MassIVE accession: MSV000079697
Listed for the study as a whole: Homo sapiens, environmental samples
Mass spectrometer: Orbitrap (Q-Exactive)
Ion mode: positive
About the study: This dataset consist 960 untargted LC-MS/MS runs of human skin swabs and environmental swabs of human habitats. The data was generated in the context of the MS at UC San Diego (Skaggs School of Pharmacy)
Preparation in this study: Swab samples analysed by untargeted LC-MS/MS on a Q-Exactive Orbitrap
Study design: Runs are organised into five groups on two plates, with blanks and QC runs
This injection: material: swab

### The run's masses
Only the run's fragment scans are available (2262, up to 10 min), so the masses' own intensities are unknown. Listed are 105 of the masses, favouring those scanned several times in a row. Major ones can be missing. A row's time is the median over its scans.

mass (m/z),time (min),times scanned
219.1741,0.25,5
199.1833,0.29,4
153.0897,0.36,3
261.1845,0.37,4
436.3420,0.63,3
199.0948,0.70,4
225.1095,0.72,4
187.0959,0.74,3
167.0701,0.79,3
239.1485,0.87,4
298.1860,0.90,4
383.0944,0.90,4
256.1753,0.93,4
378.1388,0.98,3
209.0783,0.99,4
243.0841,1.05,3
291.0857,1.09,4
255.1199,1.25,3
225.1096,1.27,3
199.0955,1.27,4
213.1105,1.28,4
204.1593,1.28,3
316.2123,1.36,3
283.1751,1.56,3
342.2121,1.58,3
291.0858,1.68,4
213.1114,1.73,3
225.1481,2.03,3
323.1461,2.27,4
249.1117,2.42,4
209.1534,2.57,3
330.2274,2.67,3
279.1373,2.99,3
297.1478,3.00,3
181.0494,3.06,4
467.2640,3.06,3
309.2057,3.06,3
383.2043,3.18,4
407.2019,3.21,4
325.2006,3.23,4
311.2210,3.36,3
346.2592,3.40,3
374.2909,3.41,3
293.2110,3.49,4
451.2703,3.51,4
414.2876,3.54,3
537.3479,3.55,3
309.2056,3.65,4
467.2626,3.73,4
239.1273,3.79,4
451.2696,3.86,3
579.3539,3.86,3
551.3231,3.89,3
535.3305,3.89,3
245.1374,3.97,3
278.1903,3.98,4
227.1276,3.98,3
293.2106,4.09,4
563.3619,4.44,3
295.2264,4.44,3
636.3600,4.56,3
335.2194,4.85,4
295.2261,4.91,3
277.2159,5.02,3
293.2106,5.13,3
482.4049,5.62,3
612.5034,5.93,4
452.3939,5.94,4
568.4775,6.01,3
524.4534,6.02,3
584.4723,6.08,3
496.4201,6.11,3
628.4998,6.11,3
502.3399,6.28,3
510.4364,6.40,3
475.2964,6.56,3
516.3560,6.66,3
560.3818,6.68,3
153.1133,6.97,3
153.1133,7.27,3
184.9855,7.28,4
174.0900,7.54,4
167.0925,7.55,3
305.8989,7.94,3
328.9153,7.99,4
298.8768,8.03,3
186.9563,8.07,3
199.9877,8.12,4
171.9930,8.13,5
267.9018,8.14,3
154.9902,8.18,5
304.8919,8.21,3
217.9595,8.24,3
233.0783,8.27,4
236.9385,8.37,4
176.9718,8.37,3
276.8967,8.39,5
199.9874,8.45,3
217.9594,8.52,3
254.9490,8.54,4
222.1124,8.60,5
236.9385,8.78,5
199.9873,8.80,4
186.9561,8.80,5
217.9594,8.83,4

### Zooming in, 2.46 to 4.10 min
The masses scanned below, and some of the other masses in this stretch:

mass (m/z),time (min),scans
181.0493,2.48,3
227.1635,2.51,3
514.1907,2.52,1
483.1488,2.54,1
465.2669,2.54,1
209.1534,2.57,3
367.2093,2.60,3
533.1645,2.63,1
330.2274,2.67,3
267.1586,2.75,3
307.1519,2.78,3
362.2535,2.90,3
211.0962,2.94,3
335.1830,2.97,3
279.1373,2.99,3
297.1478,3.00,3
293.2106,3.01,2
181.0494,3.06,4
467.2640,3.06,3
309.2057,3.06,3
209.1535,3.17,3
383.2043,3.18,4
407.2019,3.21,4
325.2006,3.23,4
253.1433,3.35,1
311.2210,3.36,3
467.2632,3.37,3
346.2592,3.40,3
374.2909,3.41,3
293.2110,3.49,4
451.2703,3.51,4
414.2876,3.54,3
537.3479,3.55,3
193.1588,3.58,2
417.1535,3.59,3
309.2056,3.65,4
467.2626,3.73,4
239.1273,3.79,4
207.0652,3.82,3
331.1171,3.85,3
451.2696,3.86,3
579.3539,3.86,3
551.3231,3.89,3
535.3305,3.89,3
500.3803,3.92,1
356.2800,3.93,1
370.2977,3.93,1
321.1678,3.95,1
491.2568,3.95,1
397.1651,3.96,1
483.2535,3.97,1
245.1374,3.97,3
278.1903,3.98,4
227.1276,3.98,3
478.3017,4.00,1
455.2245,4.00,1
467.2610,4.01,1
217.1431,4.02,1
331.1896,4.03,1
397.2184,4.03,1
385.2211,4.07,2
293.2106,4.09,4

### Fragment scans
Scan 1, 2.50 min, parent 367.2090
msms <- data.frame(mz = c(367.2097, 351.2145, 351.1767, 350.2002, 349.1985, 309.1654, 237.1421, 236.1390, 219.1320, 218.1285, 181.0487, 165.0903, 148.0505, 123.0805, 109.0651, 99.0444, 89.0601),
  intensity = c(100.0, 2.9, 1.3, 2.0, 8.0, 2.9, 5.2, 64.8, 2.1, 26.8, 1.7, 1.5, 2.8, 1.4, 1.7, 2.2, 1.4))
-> [M+Na]+ of C18H32O6; a weak lead is delta14-9-PhytoF, CCC(O)C=CC(O)C1CC(O)C(CCCCCCCC(=O)O)O1 or something close to it. Confidence 0.56.
Peaks:
- 367.2097 precursor
- 349.1985 C18H30NaO5+ loss of H2O
Ranked candidates for C18H32O6 [M+Na]+:
- 0.14 delta14-9-PhytoF, CCC(O)C=CC(O)C1CC(O)C(CCCCCCCC(=O)O)O1
- 0.06 delta10-13-PhytoF, CCC1OC(C(O)C=CC(O)CCCCCCCC(=O)O)CC1O
- 0.06 delta14-10-PhytoF, CCC(O)C=CC1OC(C(O)CCCCCCCC(=O)O)CC1O
- 0.06 FA 18:2+4O, CCC(O)C1CC(O)C(C=CC(O)CCCCCCCC(=O)O)O1
- 0.05 CCC(O)C1CC(O)C(CC=CCC(O)CCCCCC(=O)O)O1
- 0.63 none of these

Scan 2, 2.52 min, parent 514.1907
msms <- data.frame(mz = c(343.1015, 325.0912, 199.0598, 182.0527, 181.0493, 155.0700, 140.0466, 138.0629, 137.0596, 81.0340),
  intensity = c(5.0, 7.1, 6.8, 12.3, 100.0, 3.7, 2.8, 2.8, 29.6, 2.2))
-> [M+NH4]+ of C23H28O12; a weak lead is COc1cc(CO)ccc1OC1OC(COC(=O)c2cc(OC)c(O)c(OC)c2)C(O)C(O)C1O or something close to it. Confidence 0.58. Class: Tannins.
Peaks:
- 343.1015 C15H19O9+ loss of C8H13NO3
- 325.0912 C15H17O8+ loss of C8H15NO4
- 199.0598 C9H11O5+
- 181.0493 C9H9O4+
- 137.0596 C8H9O2+

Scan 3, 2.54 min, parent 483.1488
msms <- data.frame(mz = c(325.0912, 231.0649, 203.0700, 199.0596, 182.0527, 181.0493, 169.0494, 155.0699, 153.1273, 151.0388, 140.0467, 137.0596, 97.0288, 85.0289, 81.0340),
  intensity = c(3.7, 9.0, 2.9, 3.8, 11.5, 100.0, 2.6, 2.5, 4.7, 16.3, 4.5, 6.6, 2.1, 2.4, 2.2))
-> [M+H]+ of C22H26O12; a weak lead is COc1cc(OC2OC(COC(=O)c3cc(OC)c(O)c(OC)c3)C(O)C(O)C2O)ccc1O or something close to it. Confidence 0.51. Class: Tannins.
Peaks:
- 231.0649 C13H11O4+
- 181.0493 C9H9O4+
- 153.1273 C10H17O+
- 151.0388 C8H7O3+
- 137.0596 C8H9O2+
Ranked candidates for C22H26O12 [M+H]+:
- 0.16 COc1cc(OC2OC(COC(=O)c3cc(OC)c(O)c(OC)c3)C(O)C(O)C2O)ccc1O
- 0.04 4-Hydroxy-2-methoxyphenol 1-O-(6-O-syringoyl)glucoside, COc1cc(O)ccc1OC1OC(COC(=O)c2cc(OC)c(O)c(OC)c2)C(O)C(O)C1O
- 0.80 none of these

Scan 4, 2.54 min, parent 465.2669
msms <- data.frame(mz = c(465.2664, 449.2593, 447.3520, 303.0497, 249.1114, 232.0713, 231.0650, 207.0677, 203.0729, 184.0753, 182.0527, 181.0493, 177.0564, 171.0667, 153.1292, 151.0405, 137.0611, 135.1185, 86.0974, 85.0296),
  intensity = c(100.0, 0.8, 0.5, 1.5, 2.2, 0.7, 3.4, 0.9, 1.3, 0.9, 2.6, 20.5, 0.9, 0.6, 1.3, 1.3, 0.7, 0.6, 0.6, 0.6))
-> C20H42NaO10+; most likely C20H42O10 as [M+Na]+. No structure assigned. Confidence 0.86. Class: Organooxygen compounds. This ion alone may not settle the call.
Peaks:
- 465.2664 precursor
- 249.1114 C14H17O4+
- 181.0493 C9H9O4+

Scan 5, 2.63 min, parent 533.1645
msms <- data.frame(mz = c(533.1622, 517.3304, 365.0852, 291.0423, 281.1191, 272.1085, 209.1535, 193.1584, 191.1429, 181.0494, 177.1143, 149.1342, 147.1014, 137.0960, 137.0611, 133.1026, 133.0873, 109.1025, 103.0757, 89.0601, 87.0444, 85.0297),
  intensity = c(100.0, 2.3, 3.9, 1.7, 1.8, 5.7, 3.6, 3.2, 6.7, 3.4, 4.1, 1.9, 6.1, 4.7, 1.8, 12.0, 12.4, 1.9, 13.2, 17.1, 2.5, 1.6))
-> C24H30NaO12+; most likely C24H30O12 as [M+Na]+. No structure assigned. A better scan would help confirm this. Confidence 0.82.
Peaks:
- 533.1622 precursor
- 365.0852 C15H18NaO9+ loss of C9H12O3
- 209.1535 C13H21O2+
- 193.1584 C13H21O+
- 191.1429 C13H19O+
- 181.0494 C9H9O4+
- 147.1014 C7H15O3+
- 137.0960 C9H13O+
- 103.0757 C5H11O2+
- 89.0601 C4H9O2+
- 87.0444 C4H7O2+

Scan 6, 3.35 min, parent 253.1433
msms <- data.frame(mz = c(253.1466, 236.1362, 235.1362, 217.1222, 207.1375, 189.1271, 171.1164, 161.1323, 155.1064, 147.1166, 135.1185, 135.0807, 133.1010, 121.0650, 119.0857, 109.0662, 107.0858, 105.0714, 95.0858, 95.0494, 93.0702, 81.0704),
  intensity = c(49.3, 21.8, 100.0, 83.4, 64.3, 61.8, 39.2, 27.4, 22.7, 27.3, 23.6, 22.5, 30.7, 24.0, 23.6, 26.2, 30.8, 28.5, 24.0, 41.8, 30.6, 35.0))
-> C14H21O4+; most likely C14H20O4 as [M+H]+. No structure assigned. Confidence 0.92.
Peaks:
- 253.1466 precursor
- 217.1222 C14H17O2+ loss of 2 H2O
- 207.1375 C13H19O2+ loss of CH2O2
- 189.1271 C13H17O+ loss of CH2O2 + H2O
- 171.1164 C13H15+
- 161.1323 C12H17+ loss of C2H4O4
- 155.1064 C9H15O2+ loss of C5H6O2
- 147.1166 C11H15+ loss of C3H6O4
- 135.0807 C9H11O+ loss of C5H10O3
- 133.1010 C10H13+ loss of C4H8O4
- 121.0650 C8H9O+ loss of C6H12O3
- 119.0857 C9H11+ loss of C5H10O4
- 107.0858 C8H11+ loss of C6H10O4
- 95.0858 C7H11+ loss of C7H10O4
- 95.0494 C6H7O+ loss of C8H14O3
- 93.0702 C7H9+ loss of C7H12O4
- 81.0704 C6H9+ loss of C8H12O4

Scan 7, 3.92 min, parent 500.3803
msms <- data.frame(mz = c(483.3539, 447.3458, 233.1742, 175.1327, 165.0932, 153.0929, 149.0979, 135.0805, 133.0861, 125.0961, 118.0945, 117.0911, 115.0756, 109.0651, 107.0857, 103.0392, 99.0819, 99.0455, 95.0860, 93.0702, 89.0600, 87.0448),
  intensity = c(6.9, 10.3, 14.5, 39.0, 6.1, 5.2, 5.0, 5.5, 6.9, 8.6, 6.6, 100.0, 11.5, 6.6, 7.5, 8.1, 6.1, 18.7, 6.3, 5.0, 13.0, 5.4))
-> [M+NH4]+ of C24H50O9; a weak lead is PPG (8), CC(O)COC(C)COC(C)COC(C)COC(C)COC(C)COC(C)COC(C)CO or something close to it. Confidence 0.57.
Peaks:
- 483.3539 C24H51O9+ loss of NH3
- 233.1742 C12H25O4+
- 175.1327 C9H19O3+
- 135.0805 C9H11O+
- 133.0861 C6H13O3+
- 125.0961 C8H13O+
- 117.0911 C6H13O2+
- 115.0756 C6H11O2+
- 109.0651 C7H9O+
- 107.0857 C8H11+
- 103.0392 C4H7O3+
- 95.0860 C7H11+
- 93.0702 C7H9+
- 89.0600 C4H9O2+
- 87.0448 C4H7O2+
Ranked candidates for C24H50O9 [M+NH4]+:
- 0.22 PPG (8), CC(O)COC(C)COC(C)COC(C)COC(C)COC(C)COC(C)COC(C)CO
- 0.04 CC(O)COC(C)COC(C)COC(C)COCC(C)OCC(C)OCC(C)OCC(C)O
- 0.03 OCCCOCCCOCCCOCCCOCCCOCCCOCCCOCCCO
- 0.71 none of these

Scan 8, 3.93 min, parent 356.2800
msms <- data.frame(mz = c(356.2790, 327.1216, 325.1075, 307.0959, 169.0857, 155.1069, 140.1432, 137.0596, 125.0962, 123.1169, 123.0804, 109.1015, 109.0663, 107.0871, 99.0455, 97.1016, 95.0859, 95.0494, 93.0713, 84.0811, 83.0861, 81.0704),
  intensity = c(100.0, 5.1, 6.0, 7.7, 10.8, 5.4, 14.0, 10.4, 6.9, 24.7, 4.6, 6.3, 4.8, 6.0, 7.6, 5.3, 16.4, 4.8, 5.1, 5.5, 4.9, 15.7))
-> Ion formula probably C20H38NO4+. A better scan would help confirm this. Confidence 0.83.
Peaks:
- 356.2790 precursor
- 169.0857 C9H13O3+ loss of C11H25NO
- 155.1069 C9H15O2+
- 137.0596 C8H9O2+
- 125.0962 C8H13O+
- 123.1169 C9H15+
- 123.0804 C8H11O+
- 109.1015 C8H13+
- 97.1016 C7H13+
- 95.0859 C7H11+
- 95.0494 C6H7O+
- 83.0861 C6H11+
- 81.0704 C6H9+

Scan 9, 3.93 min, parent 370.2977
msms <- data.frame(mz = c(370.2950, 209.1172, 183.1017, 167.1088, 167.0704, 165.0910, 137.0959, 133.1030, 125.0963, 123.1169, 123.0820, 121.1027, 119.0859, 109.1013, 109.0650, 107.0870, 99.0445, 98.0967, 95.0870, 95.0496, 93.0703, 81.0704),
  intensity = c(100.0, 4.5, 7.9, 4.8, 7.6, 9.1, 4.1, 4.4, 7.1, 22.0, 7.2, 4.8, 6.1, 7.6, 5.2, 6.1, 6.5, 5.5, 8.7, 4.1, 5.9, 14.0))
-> Fragments with one fitting formula: 125.0963 C8H13O+, 123.1169 C9H15+, 119.0859 C9H11+, 109.1013 C8H13+, 109.0650 C7H9O+, 99.0445 C5H7O2+, 98.0967 C6H12N+, 95.0496 C6H7O+, 93.0703 C7H9+, 81.0704 C6H9+.

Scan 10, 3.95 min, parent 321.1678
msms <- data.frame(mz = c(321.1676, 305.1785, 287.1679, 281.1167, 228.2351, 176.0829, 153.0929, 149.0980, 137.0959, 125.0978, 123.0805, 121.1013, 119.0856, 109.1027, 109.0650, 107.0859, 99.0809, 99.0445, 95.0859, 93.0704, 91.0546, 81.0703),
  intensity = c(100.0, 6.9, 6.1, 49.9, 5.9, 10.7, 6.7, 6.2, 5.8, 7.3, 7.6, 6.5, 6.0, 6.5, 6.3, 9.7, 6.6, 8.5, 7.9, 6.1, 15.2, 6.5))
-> Ion formula probably C16H26NaO5+. This ion alone may not settle the call.

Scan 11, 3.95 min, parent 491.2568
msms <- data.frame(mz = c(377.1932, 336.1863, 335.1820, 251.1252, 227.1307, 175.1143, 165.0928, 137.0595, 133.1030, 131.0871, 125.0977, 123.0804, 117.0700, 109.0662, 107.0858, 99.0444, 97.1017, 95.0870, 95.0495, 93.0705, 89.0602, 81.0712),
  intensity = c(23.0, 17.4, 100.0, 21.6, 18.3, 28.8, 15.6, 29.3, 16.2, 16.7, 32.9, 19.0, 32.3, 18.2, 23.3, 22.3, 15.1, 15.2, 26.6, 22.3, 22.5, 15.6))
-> Fragments with one fitting formula: 123.0804 C8H11O+, 117.0700 C9H9+, 107.0858 C8H11+, 99.0444 C5H7O2+, 97.1017 C7H13+, 95.0495 C6H7O+, 93.0705 C7H9+, 89.0602 C4H9O2+. Often a marker: 89.0602 (polyethylene glycol unit); isomers are possible.

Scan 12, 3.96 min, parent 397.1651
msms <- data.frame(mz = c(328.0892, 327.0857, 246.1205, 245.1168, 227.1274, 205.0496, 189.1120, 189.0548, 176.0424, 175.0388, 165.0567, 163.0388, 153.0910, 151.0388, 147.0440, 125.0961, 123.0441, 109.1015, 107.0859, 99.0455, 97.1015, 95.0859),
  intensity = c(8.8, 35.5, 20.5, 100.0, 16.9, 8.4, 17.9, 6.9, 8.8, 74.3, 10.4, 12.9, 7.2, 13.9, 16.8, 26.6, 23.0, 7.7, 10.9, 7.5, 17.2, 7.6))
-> Ion formula probably C23H25O6+. Confidence 0.56.
Peaks:
- 327.0857 C18H15O6+ loss of C5H10
- 245.1168 C15H17O3+ loss of C8H8O3
- 227.1274 C12H19O4+ loss of C11H6O2
- 205.0496 C11H9O4+ loss of C12H16O2
- 189.1120 C9H17O4+
- 189.0548 C11H9O3+
- 175.0388 C10H7O3+
- 163.0388 C9H7O3+
- 153.0910 C9H13O2+
- 151.0388 C8H7O3+
- 147.0440 C9H7O2+
- 125.0961 C8H13O+
- 123.0441 C7H7O2+
- 109.1015 C8H13+
- 107.0859 C8H11+
- 97.1015 C7H13+
- 95.0859 C7H11+

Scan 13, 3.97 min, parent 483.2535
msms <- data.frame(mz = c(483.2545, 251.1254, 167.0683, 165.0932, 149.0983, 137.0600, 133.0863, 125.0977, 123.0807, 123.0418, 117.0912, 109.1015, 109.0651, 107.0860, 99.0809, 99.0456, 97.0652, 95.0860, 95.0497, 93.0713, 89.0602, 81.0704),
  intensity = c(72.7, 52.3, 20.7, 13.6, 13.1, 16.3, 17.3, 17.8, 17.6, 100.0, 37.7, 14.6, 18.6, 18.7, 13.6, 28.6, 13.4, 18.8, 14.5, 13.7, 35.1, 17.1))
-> Ion formula probably C23H40NaO9+. This ion alone may not settle the call. Confidence 0.51.
Peaks:
- 483.2545 precursor
- 251.1254 C12H20NaO4+
- 167.0683 C7H12NaO3+
- 137.0600 C8H9O2+
- 133.0863 C6H13O3+
- 123.0807 C8H11O+
- 123.0418 C5H8NaO2+
- 117.0912 C6H13O2+
- 109.1015 C8H13+
- 109.0651 C7H9O+
- 107.0860 C8H11+
- 99.0809 C6H11O+
- 97.0652 C6H9O+
- 95.0860 C7H11+
- 95.0497 C6H7O+
- 89.0602 C4H9O2+
- 81.0704 C6H9+

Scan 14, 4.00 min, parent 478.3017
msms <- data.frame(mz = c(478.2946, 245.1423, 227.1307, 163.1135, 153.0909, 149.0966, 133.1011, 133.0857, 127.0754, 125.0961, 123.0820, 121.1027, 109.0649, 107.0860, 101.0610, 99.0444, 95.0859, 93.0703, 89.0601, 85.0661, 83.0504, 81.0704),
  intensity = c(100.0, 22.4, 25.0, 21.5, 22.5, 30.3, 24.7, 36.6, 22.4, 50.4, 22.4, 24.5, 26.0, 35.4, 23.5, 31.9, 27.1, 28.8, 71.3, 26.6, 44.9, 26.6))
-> Fragments with one fitting formula: 149.0966 C10H13O+, 133.1011 C10H13+, 127.0754 C7H11O2+, 125.0961 C8H13O+, 109.0649 C7H9O+, 107.0860 C8H11+, 99.0444 C5H7O2+, 95.0859 C7H11+, 93.0703 C7H9+, 89.0601 C4H9O2+, 81.0704 C6H9+. Often a marker: 89.0601 (polyethylene glycol unit); isomers are possible.

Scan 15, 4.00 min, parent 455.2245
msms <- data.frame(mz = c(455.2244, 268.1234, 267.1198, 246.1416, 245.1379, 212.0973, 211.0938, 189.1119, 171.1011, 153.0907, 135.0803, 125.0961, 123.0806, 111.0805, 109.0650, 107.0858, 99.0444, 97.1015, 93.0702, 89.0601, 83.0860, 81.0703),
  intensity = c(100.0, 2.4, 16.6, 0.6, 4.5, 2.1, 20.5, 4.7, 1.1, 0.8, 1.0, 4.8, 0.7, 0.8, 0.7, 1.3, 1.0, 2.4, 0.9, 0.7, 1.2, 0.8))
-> Ion formula probably C21H36NaO9+.
Peaks:
- 455.2244 precursor
- 267.1198 C12H20NaO5+ loss of C9H16O4
- 245.1379 C12H21O5+
- 211.0938 C9H16NaO4+
- 189.1119 C9H17O4+
- 171.1011 C9H15O3+
- 135.0803 C9H11O+
- 125.0961 C8H13O+
- 107.0858 C8H11+
- 99.0444 C5H7O2+
- 97.1015 C7H13+
- 93.0702 C7H9+
- 83.0860 C6H11+

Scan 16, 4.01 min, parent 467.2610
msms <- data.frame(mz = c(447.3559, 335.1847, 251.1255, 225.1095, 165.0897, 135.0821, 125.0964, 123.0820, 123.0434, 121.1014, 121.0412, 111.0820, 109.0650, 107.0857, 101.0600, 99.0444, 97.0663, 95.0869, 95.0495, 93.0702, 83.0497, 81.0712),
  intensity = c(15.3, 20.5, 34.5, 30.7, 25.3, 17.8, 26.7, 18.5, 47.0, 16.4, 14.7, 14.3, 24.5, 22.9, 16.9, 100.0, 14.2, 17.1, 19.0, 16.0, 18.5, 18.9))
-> Fragments with one fitting formula: 125.0964 C8H13O+, 121.1014 C9H13+, 109.0650 C7H9O+, 107.0857 C8H11+, 101.0600 C5H9O2+, 99.0444 C5H7O2+, 95.0495 C6H7O+, 93.0702 C7H9+, 83.0497 C5H7O+.

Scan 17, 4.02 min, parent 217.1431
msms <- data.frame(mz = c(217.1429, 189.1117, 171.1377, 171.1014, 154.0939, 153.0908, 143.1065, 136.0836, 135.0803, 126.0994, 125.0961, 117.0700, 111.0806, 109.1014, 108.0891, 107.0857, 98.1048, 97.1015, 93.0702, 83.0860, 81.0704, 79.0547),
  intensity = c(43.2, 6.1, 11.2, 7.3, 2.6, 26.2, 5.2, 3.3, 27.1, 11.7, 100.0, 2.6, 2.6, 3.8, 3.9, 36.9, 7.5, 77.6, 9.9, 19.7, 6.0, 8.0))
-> [M+H]+ of C11H20O4; best candidate, uncertain: azelaic acid monoethyl ester, CCOC(=O)CCCCCCCC(=O)O. Confidence 0.55.
Peaks:
- 217.1429 precursor
- 189.1117 C9H17O4+ loss of C2H4
- 171.1377 C10H19O2+ loss of CH2O2
- 171.1014 C9H15O3+ loss of C2H6O
- 153.0908 C9H13O2+
- 143.1065 C8H15O2+ loss of C3H6O2
- 135.0803 C9H11O+
- 125.0961 C8H13O+ loss of C3H8O3
- 107.0857 C8H11+
- 97.1015 C7H13+ loss of C4H8O4
- 93.0702 C7H9+
- 83.0860 C6H11+ loss of C5H10O4
- 81.0704 C6H9+ loss of C5H12O4
- 79.0547 C6H7+
Ranked candidates for C11H20O4 [M+H]+:
- 0.55 azelaic acid monoethyl ester, CCOC(=O)CCCCCCCC(=O)O
- 0.03 Undecanedioic acid, O=C(O)CCCCCCCCCC(=O)O
- 0.42 none of these

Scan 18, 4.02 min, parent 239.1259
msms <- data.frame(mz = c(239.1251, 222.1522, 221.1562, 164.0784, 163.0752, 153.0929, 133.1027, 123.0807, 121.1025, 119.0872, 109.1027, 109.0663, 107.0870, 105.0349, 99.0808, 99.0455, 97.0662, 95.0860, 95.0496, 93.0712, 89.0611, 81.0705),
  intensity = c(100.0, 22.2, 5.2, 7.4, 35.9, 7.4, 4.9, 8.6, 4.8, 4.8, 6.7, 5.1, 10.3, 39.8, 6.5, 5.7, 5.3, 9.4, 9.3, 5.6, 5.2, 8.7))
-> The ion is C11H20NaO4+. This ion alone may not settle the call.

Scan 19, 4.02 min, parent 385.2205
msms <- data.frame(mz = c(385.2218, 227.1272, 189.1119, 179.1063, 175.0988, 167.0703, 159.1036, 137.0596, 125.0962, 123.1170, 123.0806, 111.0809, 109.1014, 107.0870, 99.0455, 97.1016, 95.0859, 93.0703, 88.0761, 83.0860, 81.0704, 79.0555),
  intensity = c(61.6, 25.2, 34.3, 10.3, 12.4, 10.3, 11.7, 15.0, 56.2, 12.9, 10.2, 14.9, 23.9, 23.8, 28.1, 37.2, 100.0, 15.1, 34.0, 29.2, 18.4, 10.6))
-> Ion formula probably C20H33O7+. This ion alone may not settle the call. Confidence 0.68.
Peaks:
- 385.2218 precursor
- 227.1272 C12H19O4+ loss of C8H14O3
- 189.1119 C9H17O4+ loss of C11H16O3
- 179.1063 C11H15O2+
- 167.0703 C9H11O3+
- 137.0596 C8H9O2+
- 125.0962 C8H13O+
- 123.1170 C9H15+
- 123.0806 C8H11O+
- 111.0809 C7H11O+
- 109.1014 C8H13+
- 97.1016 C7H13+
- 95.0859 C7H11+
- 93.0703 C7H9+
- 83.0860 C6H11+
- 81.0704 C6H9+

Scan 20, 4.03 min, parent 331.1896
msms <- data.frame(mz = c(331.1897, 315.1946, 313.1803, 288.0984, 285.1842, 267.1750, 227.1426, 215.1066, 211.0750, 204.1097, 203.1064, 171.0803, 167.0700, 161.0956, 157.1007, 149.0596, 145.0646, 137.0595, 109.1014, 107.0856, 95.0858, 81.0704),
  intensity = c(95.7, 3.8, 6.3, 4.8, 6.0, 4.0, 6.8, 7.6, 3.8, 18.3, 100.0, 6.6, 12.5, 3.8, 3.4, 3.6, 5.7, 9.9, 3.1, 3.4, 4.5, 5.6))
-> [M+H]+ of C20H26O4; a weak lead is 15-Hydroxy-7-oxodehydroabietic acid, CC(C)(O)c1ccc2c(c1)C(=O)CC1C(C)(C(=O)O)CCCC21C or something close to it. Confidence 0.54.
Peaks:
- 331.1897 precursor
- 313.1803 C20H25O3+ loss of H2O
- 285.1842 C19H25O2+ loss of CH2O2
- 227.1426 C16H19O+ loss of C4H8O3
- 215.1066 C14H15O2+ loss of C6H12O2
- 203.1064 C13H15O2+ loss of C7H12O2
- 171.0803 C12H11O+ loss of C8H16O3
- 167.0700 C9H11O3+ loss of C11H16O
- 145.0646 C10H9O+ loss of C10H18O3
- 137.0595 C8H9O2+ loss of C12H18O2
- 95.0858 C7H11+
- 81.0704 C6H9+
Ranked candidates for C20H26O4 [M+H]+:
- 0.20 15-Hydroxy-7-oxodehydroabietic acid, CC(C)(O)c1ccc2c(c1)C(=O)CC1C(C)(C(=O)O)CCCC21C
- 0.80 none of these

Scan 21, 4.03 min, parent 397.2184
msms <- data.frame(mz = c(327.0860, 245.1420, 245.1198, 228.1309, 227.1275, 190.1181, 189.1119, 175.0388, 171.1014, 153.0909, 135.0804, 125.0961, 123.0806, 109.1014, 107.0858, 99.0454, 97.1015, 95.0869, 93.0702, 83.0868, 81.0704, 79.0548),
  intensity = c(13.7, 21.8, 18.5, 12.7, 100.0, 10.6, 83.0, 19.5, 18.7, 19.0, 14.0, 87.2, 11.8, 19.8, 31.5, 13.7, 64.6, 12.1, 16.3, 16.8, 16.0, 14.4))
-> Ranked ion formulas (unconfirmed): C19H34NaO7+, score 0.11. Fragments with one fitting formula: 135.0804 C9H11O+, 125.0961 C8H13O+, 123.0806 C8H11O+, 109.1014 C8H13+, 107.0858 C8H11+, 97.1015 C7H13+, 93.0702 C7H9+, 81.0704 C6H9+, 79.0548 C6H7+.

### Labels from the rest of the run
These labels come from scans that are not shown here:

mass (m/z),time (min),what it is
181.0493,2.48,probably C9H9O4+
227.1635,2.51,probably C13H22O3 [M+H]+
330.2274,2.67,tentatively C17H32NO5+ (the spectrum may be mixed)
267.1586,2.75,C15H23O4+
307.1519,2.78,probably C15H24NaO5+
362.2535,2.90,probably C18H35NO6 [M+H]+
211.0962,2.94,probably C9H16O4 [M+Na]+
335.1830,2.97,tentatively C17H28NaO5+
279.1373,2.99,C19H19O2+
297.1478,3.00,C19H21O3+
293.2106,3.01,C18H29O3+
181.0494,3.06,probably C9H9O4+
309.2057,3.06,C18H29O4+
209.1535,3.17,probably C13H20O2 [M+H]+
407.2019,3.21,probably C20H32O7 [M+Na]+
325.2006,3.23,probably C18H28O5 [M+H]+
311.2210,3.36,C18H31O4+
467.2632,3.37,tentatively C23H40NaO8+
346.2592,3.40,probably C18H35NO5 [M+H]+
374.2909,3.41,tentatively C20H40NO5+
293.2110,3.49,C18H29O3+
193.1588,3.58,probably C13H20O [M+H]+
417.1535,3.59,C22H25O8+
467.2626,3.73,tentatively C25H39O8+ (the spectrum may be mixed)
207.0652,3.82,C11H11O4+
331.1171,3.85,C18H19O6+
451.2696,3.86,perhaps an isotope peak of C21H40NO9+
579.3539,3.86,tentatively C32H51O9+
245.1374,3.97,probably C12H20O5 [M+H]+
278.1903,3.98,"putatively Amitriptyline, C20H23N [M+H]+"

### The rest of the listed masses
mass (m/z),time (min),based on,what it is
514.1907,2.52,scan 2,"tentatively COc1cc(CO)ccc1OC1OC(COC(=O)c2cc(OC)c(O)c(OC)c2)C(O)C(O)C1O or an isomer, C23H28O12 [M+NH4]+"
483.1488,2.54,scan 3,"tentatively COc1cc(OC2OC(COC(=O)c3cc(OC)c(O)c(OC)c3)C(O)C(O)C2O)ccc1O or an isomer, C22H26O12 [M+H]+"
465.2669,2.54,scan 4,probably C20H42O10 [M+Na]+
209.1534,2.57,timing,probably [M+H-H2O]+ of the molecule that gives 227.1635 (C13H22O3)
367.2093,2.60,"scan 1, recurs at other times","tentatively delta14-9-PhytoF or an isomer, C18H32O6 [M+Na]+ (perhaps background, or a peak's tail)"
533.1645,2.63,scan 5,probably C24H30O12 [M+Na]+
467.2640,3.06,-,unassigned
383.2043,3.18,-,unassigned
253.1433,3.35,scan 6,probably C14H20O4 [M+H]+
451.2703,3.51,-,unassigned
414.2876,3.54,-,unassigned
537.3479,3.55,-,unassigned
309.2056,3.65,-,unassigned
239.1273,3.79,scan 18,probably C11H20NaO4+
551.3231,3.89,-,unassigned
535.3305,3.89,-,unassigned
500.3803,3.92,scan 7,"tentatively PPG (8) or an isomer, C24H50O9 [M+NH4]+, usually a lab contaminant"
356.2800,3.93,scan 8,tentatively C20H38NO4+
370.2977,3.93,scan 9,unassigned
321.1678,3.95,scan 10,tentatively C16H26NaO5+
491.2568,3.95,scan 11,unassigned
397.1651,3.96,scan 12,tentatively C23H25O6+
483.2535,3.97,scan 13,tentatively C23H40NaO9+
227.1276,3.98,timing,probably [M+H-H2O]+ of the molecule that gives 245.1374 (C12H20O5)
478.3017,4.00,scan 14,unassigned
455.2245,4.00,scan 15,tentatively C21H36NaO9+
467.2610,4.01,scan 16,unassigned
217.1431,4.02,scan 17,"tentatively azelaic acid monoethyl ester, C11H20O4 [M+H]+"
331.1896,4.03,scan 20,"tentatively 15-Hydroxy-7-oxodehydroabietic acid or an isomer, C20H26O4 [M+H]+"
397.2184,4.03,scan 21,unassigned
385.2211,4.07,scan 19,tentatively C20H33O7+
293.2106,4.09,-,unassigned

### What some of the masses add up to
- At 2.51 min, 2 masses probably come from one molecule, C13H22O3: 227.1635 [M+H]+ and 209.1534 [M+H-H2O]+.
- At 3.97 min, 2 masses probably come from one molecule, C12H20O5: 245.1374 [M+H]+ and 227.1276 [M+H-H2O]+.